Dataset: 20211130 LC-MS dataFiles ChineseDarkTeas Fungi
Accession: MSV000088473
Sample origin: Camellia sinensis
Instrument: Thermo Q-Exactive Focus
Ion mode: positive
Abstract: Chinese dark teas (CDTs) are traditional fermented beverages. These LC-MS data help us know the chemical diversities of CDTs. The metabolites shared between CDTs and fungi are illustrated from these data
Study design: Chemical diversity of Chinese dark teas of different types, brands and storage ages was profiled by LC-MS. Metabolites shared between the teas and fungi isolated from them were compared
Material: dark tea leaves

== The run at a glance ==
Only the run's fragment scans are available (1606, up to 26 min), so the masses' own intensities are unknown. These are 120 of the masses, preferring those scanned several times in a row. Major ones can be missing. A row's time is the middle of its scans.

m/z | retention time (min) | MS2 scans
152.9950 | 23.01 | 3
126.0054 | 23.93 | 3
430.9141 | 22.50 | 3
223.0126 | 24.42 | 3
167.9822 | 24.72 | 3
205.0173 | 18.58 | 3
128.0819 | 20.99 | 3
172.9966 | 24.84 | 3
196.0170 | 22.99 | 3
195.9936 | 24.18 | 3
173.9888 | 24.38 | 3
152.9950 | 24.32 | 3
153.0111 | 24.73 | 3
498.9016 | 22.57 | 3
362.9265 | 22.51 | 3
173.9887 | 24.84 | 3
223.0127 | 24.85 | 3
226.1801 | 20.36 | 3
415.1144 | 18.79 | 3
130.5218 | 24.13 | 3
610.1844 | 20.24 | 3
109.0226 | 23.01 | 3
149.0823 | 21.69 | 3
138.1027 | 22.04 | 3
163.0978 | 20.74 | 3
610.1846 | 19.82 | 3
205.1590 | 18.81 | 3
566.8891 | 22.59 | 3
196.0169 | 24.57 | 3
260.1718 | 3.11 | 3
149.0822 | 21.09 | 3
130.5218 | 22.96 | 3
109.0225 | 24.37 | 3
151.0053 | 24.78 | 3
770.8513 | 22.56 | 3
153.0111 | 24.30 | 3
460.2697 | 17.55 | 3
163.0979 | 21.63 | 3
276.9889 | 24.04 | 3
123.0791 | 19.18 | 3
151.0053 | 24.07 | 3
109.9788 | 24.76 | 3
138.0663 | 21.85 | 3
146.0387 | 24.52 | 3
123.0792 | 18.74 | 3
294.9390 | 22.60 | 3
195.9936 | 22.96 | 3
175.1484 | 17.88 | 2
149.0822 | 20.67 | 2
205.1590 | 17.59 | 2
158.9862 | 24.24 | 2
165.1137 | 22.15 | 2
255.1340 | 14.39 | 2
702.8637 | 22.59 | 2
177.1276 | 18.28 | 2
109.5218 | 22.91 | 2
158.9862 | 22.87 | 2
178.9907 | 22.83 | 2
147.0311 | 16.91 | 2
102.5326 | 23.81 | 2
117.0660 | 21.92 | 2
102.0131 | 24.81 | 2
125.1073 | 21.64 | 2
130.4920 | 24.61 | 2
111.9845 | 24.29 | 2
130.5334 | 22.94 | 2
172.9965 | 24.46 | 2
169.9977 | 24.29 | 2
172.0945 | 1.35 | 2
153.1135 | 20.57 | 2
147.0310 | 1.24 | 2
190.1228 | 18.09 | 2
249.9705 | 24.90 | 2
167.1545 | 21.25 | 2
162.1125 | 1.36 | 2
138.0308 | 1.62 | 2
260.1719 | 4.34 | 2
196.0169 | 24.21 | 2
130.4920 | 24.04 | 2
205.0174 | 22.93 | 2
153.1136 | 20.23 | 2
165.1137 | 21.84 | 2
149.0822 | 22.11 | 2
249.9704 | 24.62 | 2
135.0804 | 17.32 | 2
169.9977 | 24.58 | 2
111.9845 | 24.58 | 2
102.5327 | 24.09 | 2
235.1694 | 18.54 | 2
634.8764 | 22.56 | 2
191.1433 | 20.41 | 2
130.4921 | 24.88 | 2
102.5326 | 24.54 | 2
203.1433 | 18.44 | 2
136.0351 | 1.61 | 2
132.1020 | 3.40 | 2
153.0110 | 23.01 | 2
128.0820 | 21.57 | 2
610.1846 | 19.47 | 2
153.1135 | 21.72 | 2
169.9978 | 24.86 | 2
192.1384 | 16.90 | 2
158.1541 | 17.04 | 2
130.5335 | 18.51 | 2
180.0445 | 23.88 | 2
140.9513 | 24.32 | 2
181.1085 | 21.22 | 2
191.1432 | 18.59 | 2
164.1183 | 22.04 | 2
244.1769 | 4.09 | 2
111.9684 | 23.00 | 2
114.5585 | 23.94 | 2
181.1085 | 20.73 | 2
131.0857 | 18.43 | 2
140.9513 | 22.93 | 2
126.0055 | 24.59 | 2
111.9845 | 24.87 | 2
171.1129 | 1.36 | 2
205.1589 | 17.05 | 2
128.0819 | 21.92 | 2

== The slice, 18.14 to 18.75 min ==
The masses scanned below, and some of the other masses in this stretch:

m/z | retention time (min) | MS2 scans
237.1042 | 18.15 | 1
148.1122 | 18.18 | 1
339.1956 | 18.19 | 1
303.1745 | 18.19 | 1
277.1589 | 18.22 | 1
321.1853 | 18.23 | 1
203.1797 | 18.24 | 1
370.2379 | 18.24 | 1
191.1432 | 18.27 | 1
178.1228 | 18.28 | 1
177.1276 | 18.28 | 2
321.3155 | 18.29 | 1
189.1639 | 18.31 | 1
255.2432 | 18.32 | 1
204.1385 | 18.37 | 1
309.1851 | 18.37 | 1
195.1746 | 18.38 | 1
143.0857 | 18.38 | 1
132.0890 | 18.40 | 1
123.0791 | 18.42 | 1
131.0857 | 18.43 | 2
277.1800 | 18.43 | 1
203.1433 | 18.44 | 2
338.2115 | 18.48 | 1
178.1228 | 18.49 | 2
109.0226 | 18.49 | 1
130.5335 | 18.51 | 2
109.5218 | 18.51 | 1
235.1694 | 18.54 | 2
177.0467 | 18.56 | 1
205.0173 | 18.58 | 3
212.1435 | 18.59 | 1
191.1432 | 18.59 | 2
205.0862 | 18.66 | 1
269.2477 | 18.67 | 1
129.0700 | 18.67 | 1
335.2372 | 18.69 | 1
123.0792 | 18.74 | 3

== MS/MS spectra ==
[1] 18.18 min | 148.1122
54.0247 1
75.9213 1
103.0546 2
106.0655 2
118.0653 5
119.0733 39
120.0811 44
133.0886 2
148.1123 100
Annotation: The ion is C10H14N+. (p = 1.00).
Peak assignments: 148.1123: C10H14N+ (precursor); 120.0811: C8H10N+ loss of C2H4; 119.0733: C8H9N+•; 118.0653: C8H8N+ loss of C2H6; 106.0655: C7H8N+ loss of C3H6; 103.0546: C8H7+ loss of C2H7N

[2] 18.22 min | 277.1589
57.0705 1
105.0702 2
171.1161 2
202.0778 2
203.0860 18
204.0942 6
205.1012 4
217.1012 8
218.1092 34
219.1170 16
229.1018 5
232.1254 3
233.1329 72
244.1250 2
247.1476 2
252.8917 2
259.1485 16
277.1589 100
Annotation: The ion is C20H21O+. (p = 1.00).
Peak assignments: 277.1589: C20H21O+ (precursor); 259.1485: C20H19+ loss of H2O; 233.1329: C18H17+ loss of C2H4O; 229.1018: C18H13+; 219.1170: C17H15+ loss of C3H6O; 218.1092: C17H14+•; 217.1012: C17H13+ loss of C3H8O; 205.1012: C16H13+ loss of C4H8O; 203.0860: C16H11+ loss of C4H10O

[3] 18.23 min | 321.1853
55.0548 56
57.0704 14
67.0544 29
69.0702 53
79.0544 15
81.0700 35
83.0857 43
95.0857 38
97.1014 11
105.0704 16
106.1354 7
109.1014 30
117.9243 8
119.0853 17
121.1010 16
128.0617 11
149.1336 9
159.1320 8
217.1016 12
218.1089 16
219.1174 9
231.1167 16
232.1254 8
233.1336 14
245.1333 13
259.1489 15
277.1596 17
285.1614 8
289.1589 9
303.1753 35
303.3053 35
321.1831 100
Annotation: The ion is C22H25O2+. (p = 0.96).
Peak assignments: 321.1831: C22H25O2+ (precursor); 303.1753: C22H23O+ loss of H2O; 289.1589: C21H21O+ loss of CH4O; 277.1596: C20H21O+ loss of C2H4O; 259.1489: C20H19+ loss of C2H6O2; 245.1333: C19H17+ loss of C3H8O2; 233.1336: C18H17+ loss of C4H8O2; 232.1254: C18H16+•; 231.1167: C18H15+ loss of C4H10O2; 219.1174: C17H15+; 218.1089: C17H14+•; 217.1016: C17H13+; 149.1336: C11H17+; 128.0617: C10H8+•; 121.1010: C9H13+; 119.0853: C9H11+; 109.1014: C8H13+; 105.0704: C8H9+; 97.1014: C7H13+; 95.0857: C7H11+; 83.0857: C6H11+; 81.0700: C6H9+; 79.0544: C6H7+; 69.0702: C5H9+; 67.0544: C5H7+; 57.0704: C4H9+; 55.0548: C4H7+

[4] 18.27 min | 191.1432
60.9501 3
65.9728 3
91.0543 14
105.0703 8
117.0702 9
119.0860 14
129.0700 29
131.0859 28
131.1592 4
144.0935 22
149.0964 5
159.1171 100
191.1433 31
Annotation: The ion is C13H19O+. (p = 1.00). Class: Benzene and substituted derivatives.
Peak assignments: 191.1433: C13H19O+ (precursor); 159.1171: C12H15+ loss of CH4O; 149.0964: C10H13O+ loss of C3H6; 144.0935: C11H12+•; 131.0859: C10H11+ loss of C3H8O; 129.0700: C10H9+; 119.0860: C9H11+ loss of C4H8O; 117.0702: C9H9+ loss of C4H10O; 105.0703: C8H9+ loss of C5H10O; 91.0543: C7H7+

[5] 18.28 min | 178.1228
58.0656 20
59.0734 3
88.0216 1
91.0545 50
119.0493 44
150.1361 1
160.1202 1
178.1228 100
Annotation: The ion is C11H16NO+. (p = 1.00).
Peak assignments: 178.1228: C11H16NO+ (precursor); 119.0493: C8H7O+ loss of C3H9N; 91.0545: C7H7+ loss of C4H9NO; 58.0656: C3H8N+
Ranked candidates for C11H16NO [M]+: (3-formylphenyl)methyl-trimethylazanium, C[N+](C)(C)Cc1cccc(C=O)c1 34%; (2-formylphenyl)methyl-trimethylazanium, C[N+](C)(C)Cc1ccccc1C=O 27%; trimethyl(phenacyl)azanium, C[N+](C)(C)CC(=O)c1ccccc1 16%; (4-formylphenyl)methyl-trimethylazanium, C[N+](C)(C)Cc1ccc(C=O)cc1 4%; none of these 19%

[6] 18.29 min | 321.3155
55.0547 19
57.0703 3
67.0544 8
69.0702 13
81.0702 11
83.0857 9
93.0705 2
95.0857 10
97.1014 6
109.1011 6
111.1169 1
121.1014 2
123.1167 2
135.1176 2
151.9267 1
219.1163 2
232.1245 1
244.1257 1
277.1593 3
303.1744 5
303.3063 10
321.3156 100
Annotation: The ion is C22H41O+. (p = 1.00). Class: Fatty Acyls.
Peak assignments: 321.3156: C22H41O+ (precursor); 135.1176: C10H15+; 123.1167: C9H15+; 121.1014: C9H13+; 111.1169: C8H15+; 109.1011: C8H13+; 97.1014: C7H13+; 95.0857: C7H11+; 93.0705: C7H9+; 83.0857: C6H11+; 81.0702: C6H9+; 69.0702: C5H9+; 67.0544: C5H7+; 57.0703: C4H9+; 55.0547: C4H7+

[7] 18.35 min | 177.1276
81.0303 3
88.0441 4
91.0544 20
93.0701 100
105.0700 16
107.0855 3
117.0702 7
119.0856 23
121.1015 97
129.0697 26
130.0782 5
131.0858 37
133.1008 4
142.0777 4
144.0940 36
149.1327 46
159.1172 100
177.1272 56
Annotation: The ion is C12H17O+. (p = 1.00).
Peak assignments: 177.1272: C12H17O+ (precursor); 159.1172: C12H15+ loss of H2O; 149.1327: C11H17+ loss of CO; 144.0940: C11H12+•; 131.0858: C10H11+ loss of C2H6O; 129.0697: C10H9+; 121.1015: C9H13+ loss of C3H4O; 119.0856: C9H11+ loss of C3H6O; 117.0702: C9H9+ loss of C3H8O; 105.0700: C8H9+ loss of C4H8O; 93.0701: C7H9+ loss of C5H8O; 91.0544: C7H7+ loss of C5H10O

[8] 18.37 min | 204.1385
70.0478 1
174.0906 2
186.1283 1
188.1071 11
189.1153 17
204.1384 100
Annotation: Ion C13H18NO+, likely [M+H]+ of C13H17NO; structure open. (p = 0.86).
Peak assignments: 204.1384: C13H18NO+ (precursor); 189.1153: C12H15NO+•; 188.1071: C12H14NO+ loss of CH4; 186.1283: C13H16N+ loss of H2O

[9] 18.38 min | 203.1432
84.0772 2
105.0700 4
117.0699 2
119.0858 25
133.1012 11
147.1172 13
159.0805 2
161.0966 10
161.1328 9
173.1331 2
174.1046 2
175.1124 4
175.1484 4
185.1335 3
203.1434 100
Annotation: The ion is C14H19O+. (p = 1.00).
Peak assignments: 203.1434: C14H19O+ (precursor); 185.1335: C14H17+ loss of H2O; 175.1484: C13H19+ loss of CO; 175.1124: C12H15O+ loss of C2H4; 173.1331: C13H17+ loss of CH2O; 161.1328: C12H17+ loss of C2H2O; 161.0966: C11H13O+ loss of C3H6; 159.0805: C11H11O+ loss of C3H8; 147.1172: C11H15+ loss of C3H4O; 133.1012: C10H13+ loss of C4H6O; 119.0858: C9H11+ loss of C5H8O; 117.0699: C9H9+ loss of C5H10O; 105.0700: C8H9+ loss of C6H10O

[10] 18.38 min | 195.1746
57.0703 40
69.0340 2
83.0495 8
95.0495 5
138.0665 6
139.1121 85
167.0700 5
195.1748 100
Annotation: The ion is C13H23O+. (p = 1.00).
Peak assignments: 195.1748: C13H23O+ (precursor); 139.1121: C9H15O+ loss of C4H8; 95.0495: C6H7O+; 83.0495: C5H7O+; 57.0703: C4H9+

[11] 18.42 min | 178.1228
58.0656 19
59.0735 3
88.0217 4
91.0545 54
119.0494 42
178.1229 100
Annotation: The ion is C11H16NO+. (p = 1.00).
Peak assignments: 178.1229: C11H16NO+ (precursor); 119.0494: C8H7O+ loss of C3H9N; 91.0545: C7H7+ loss of C4H9NO; 58.0656: C3H8N+
Ranked candidates for C11H16NO [M]+: (3-formylphenyl)methyl-trimethylazanium, C[N+](C)(C)Cc1cccc(C=O)c1 34%; (2-formylphenyl)methyl-trimethylazanium, C[N+](C)(C)Cc1ccccc1C=O 27%; trimethyl(phenacyl)azanium, C[N+](C)(C)CC(=O)c1ccccc1 16%; (4-formylphenyl)methyl-trimethylazanium, C[N+](C)(C)Cc1ccc(C=O)cc1 4%; none of these 19%

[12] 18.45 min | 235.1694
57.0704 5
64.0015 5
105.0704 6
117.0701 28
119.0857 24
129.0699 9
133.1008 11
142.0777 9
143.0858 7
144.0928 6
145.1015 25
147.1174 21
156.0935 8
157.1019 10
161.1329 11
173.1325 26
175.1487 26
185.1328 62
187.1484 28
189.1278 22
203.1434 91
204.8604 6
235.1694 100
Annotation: The ion is C15H23O2+. (p = 1.00).
Peak assignments: 235.1694: C15H23O2+ (precursor); 203.1434: C14H19O+ loss of CH4O; 189.1278: C13H17O+ loss of C2H6O; 187.1484: C14H19+ loss of CH4O2; 185.1328: C14H17+; 175.1487: C13H19+ loss of C2H4O2; 173.1325: C13H17+ loss of C2H6O2; 161.1329: C12H17+ loss of C3H6O2; 157.1019: C12H13+; 147.1174: C11H15+ loss of C4H8O2; 145.1015: C11H13+ loss of C4H10O2; 133.1008: C10H13+; 129.0699: C10H9+; 119.0857: C9H11+; 117.0701: C9H9+; 105.0704: C8H9+; 57.0704: C4H9+

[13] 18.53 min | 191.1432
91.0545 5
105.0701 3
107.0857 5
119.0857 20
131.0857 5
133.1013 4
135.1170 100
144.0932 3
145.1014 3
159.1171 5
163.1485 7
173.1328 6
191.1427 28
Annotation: The ion is C13H19O+. (p = 1.00).
Peak assignments: 191.1427: C13H19O+ (precursor); 173.1328: C13H17+ loss of H2O; 163.1485: C12H19+ loss of CO; 159.1171: C12H15+ loss of CH4O; 135.1170: C10H15+ loss of C3H4O; 133.1013: C10H13+ loss of C3H6O; 131.0857: C10H11+ loss of C3H8O; 119.0857: C9H11+ loss of C4H8O; 107.0857: C8H11+ loss of C5H8O; 91.0545: C7H7+

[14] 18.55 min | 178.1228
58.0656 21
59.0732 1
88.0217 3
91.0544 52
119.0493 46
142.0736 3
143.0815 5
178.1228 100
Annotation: The ion is C11H16NO+. (p = 1.00).
Peak assignments: 178.1228: C11H16NO+ (precursor); 119.0493: C8H7O+ loss of C3H9N; 91.0544: C7H7+ loss of C4H9NO; 58.0656: C3H8N+
Ranked candidates for C11H16NO [M]+: (3-formylphenyl)methyl-trimethylazanium, C[N+](C)(C)Cc1cccc(C=O)c1 34%; (2-formylphenyl)methyl-trimethylazanium, C[N+](C)(C)Cc1ccccc1C=O 27%; trimethyl(phenacyl)azanium, C[N+](C)(C)CC(=O)c1ccccc1 16%; (4-formylphenyl)methyl-trimethylazanium, C[N+](C)(C)Cc1ccc(C=O)cc1 4%; none of these 19%

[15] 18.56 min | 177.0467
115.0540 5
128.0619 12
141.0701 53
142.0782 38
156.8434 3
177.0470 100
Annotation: The ion is C11H10Cl+. (p = 0.97).
Peak assignments: 177.0470: C11H10Cl+ (precursor); 142.0782: C11H10+•; 141.0701: C11H9+ loss of HCl; 128.0619: C10H8+•; 115.0540: C9H7+ loss of C2H3Cl
Ranked candidates for C11H9Cl [M+H]+: 2-(chloromethylidene)-1H-naphthalene, ClC=C1C=Cc2ccccc2C1 16%; 1-chloro-3-methylazulene, Cc1cc(Cl)c2cccccc1-2 7%; none of these 77%

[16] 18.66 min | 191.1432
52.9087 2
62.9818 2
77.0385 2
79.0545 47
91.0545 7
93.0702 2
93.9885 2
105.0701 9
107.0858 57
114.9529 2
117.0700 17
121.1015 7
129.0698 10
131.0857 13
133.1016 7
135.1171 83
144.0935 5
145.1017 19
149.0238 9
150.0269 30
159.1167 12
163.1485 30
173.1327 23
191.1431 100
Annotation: The ion is C13H19O+. (p = 1.00).
Peak assignments: 191.1431: C13H19O+ (precursor); 173.1327: C13H17+ loss of H2O; 163.1485: C12H19+ loss of CO; 159.1167: C12H15+ loss of CH4O; 145.1017: C11H13+ loss of C2H6O; 135.1171: C10H15+ loss of C3H4O; 133.1016: C10H13+ loss of C3H6O; 131.0857: C10H11+ loss of C3H8O; 129.0698: C10H9+; 121.1015: C9H13+ loss of C4H6O; 117.0700: C9H9+ loss of C4H10O; 107.0858: C8H11+ loss of C5H8O; 105.0701: C8H9+ loss of C5H10O; 91.0545: C7H7+; 79.0545: C6H7+

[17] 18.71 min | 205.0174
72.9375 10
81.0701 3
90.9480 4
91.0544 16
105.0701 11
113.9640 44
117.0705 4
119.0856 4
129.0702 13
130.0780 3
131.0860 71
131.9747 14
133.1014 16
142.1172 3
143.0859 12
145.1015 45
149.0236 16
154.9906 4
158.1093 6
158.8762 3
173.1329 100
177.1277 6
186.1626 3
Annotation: Likely inorganic or metal-containing ion. A better scan would help confirm this. (p = 0.78)

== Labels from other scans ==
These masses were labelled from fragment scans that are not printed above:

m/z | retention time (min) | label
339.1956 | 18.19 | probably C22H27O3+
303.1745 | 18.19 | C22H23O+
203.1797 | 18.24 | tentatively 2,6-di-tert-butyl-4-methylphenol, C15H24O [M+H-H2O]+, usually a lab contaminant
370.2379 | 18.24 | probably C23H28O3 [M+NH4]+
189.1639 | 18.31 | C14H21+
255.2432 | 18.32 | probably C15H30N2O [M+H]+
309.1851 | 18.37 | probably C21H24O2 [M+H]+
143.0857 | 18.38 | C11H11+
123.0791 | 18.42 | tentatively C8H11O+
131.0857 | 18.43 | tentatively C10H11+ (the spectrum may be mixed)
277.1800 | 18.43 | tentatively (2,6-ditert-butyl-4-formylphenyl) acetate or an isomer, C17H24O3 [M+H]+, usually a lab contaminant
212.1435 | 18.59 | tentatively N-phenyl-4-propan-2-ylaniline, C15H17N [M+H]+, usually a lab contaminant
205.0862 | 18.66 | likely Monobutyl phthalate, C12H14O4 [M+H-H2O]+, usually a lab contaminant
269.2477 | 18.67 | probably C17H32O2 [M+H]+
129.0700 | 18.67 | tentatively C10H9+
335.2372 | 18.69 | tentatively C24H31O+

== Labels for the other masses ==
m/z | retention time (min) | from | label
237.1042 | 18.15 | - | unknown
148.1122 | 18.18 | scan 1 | C10H14N+
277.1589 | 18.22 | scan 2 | C20H21O+
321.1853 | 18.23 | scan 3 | C22H25O2+
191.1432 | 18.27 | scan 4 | C13H19O+
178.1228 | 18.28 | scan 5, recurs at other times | C11H16NO+ (perhaps background, or a peak's tail)
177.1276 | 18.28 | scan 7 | C12H17O+
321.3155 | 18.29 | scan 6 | C22H41O+
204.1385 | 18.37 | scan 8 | probably C13H17NO [M+H]+
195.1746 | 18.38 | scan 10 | C13H23O+
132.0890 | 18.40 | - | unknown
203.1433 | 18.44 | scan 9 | C14H19O+
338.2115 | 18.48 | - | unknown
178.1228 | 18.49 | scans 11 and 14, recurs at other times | C11H16NO+ (perhaps background, or a peak's tail)
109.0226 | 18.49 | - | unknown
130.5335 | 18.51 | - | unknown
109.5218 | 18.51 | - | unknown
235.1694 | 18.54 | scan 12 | C15H23O2+
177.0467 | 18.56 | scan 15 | C11H10Cl+
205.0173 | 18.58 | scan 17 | probably an inorganic or metal-containing ion
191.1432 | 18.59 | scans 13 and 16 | C13H19O+
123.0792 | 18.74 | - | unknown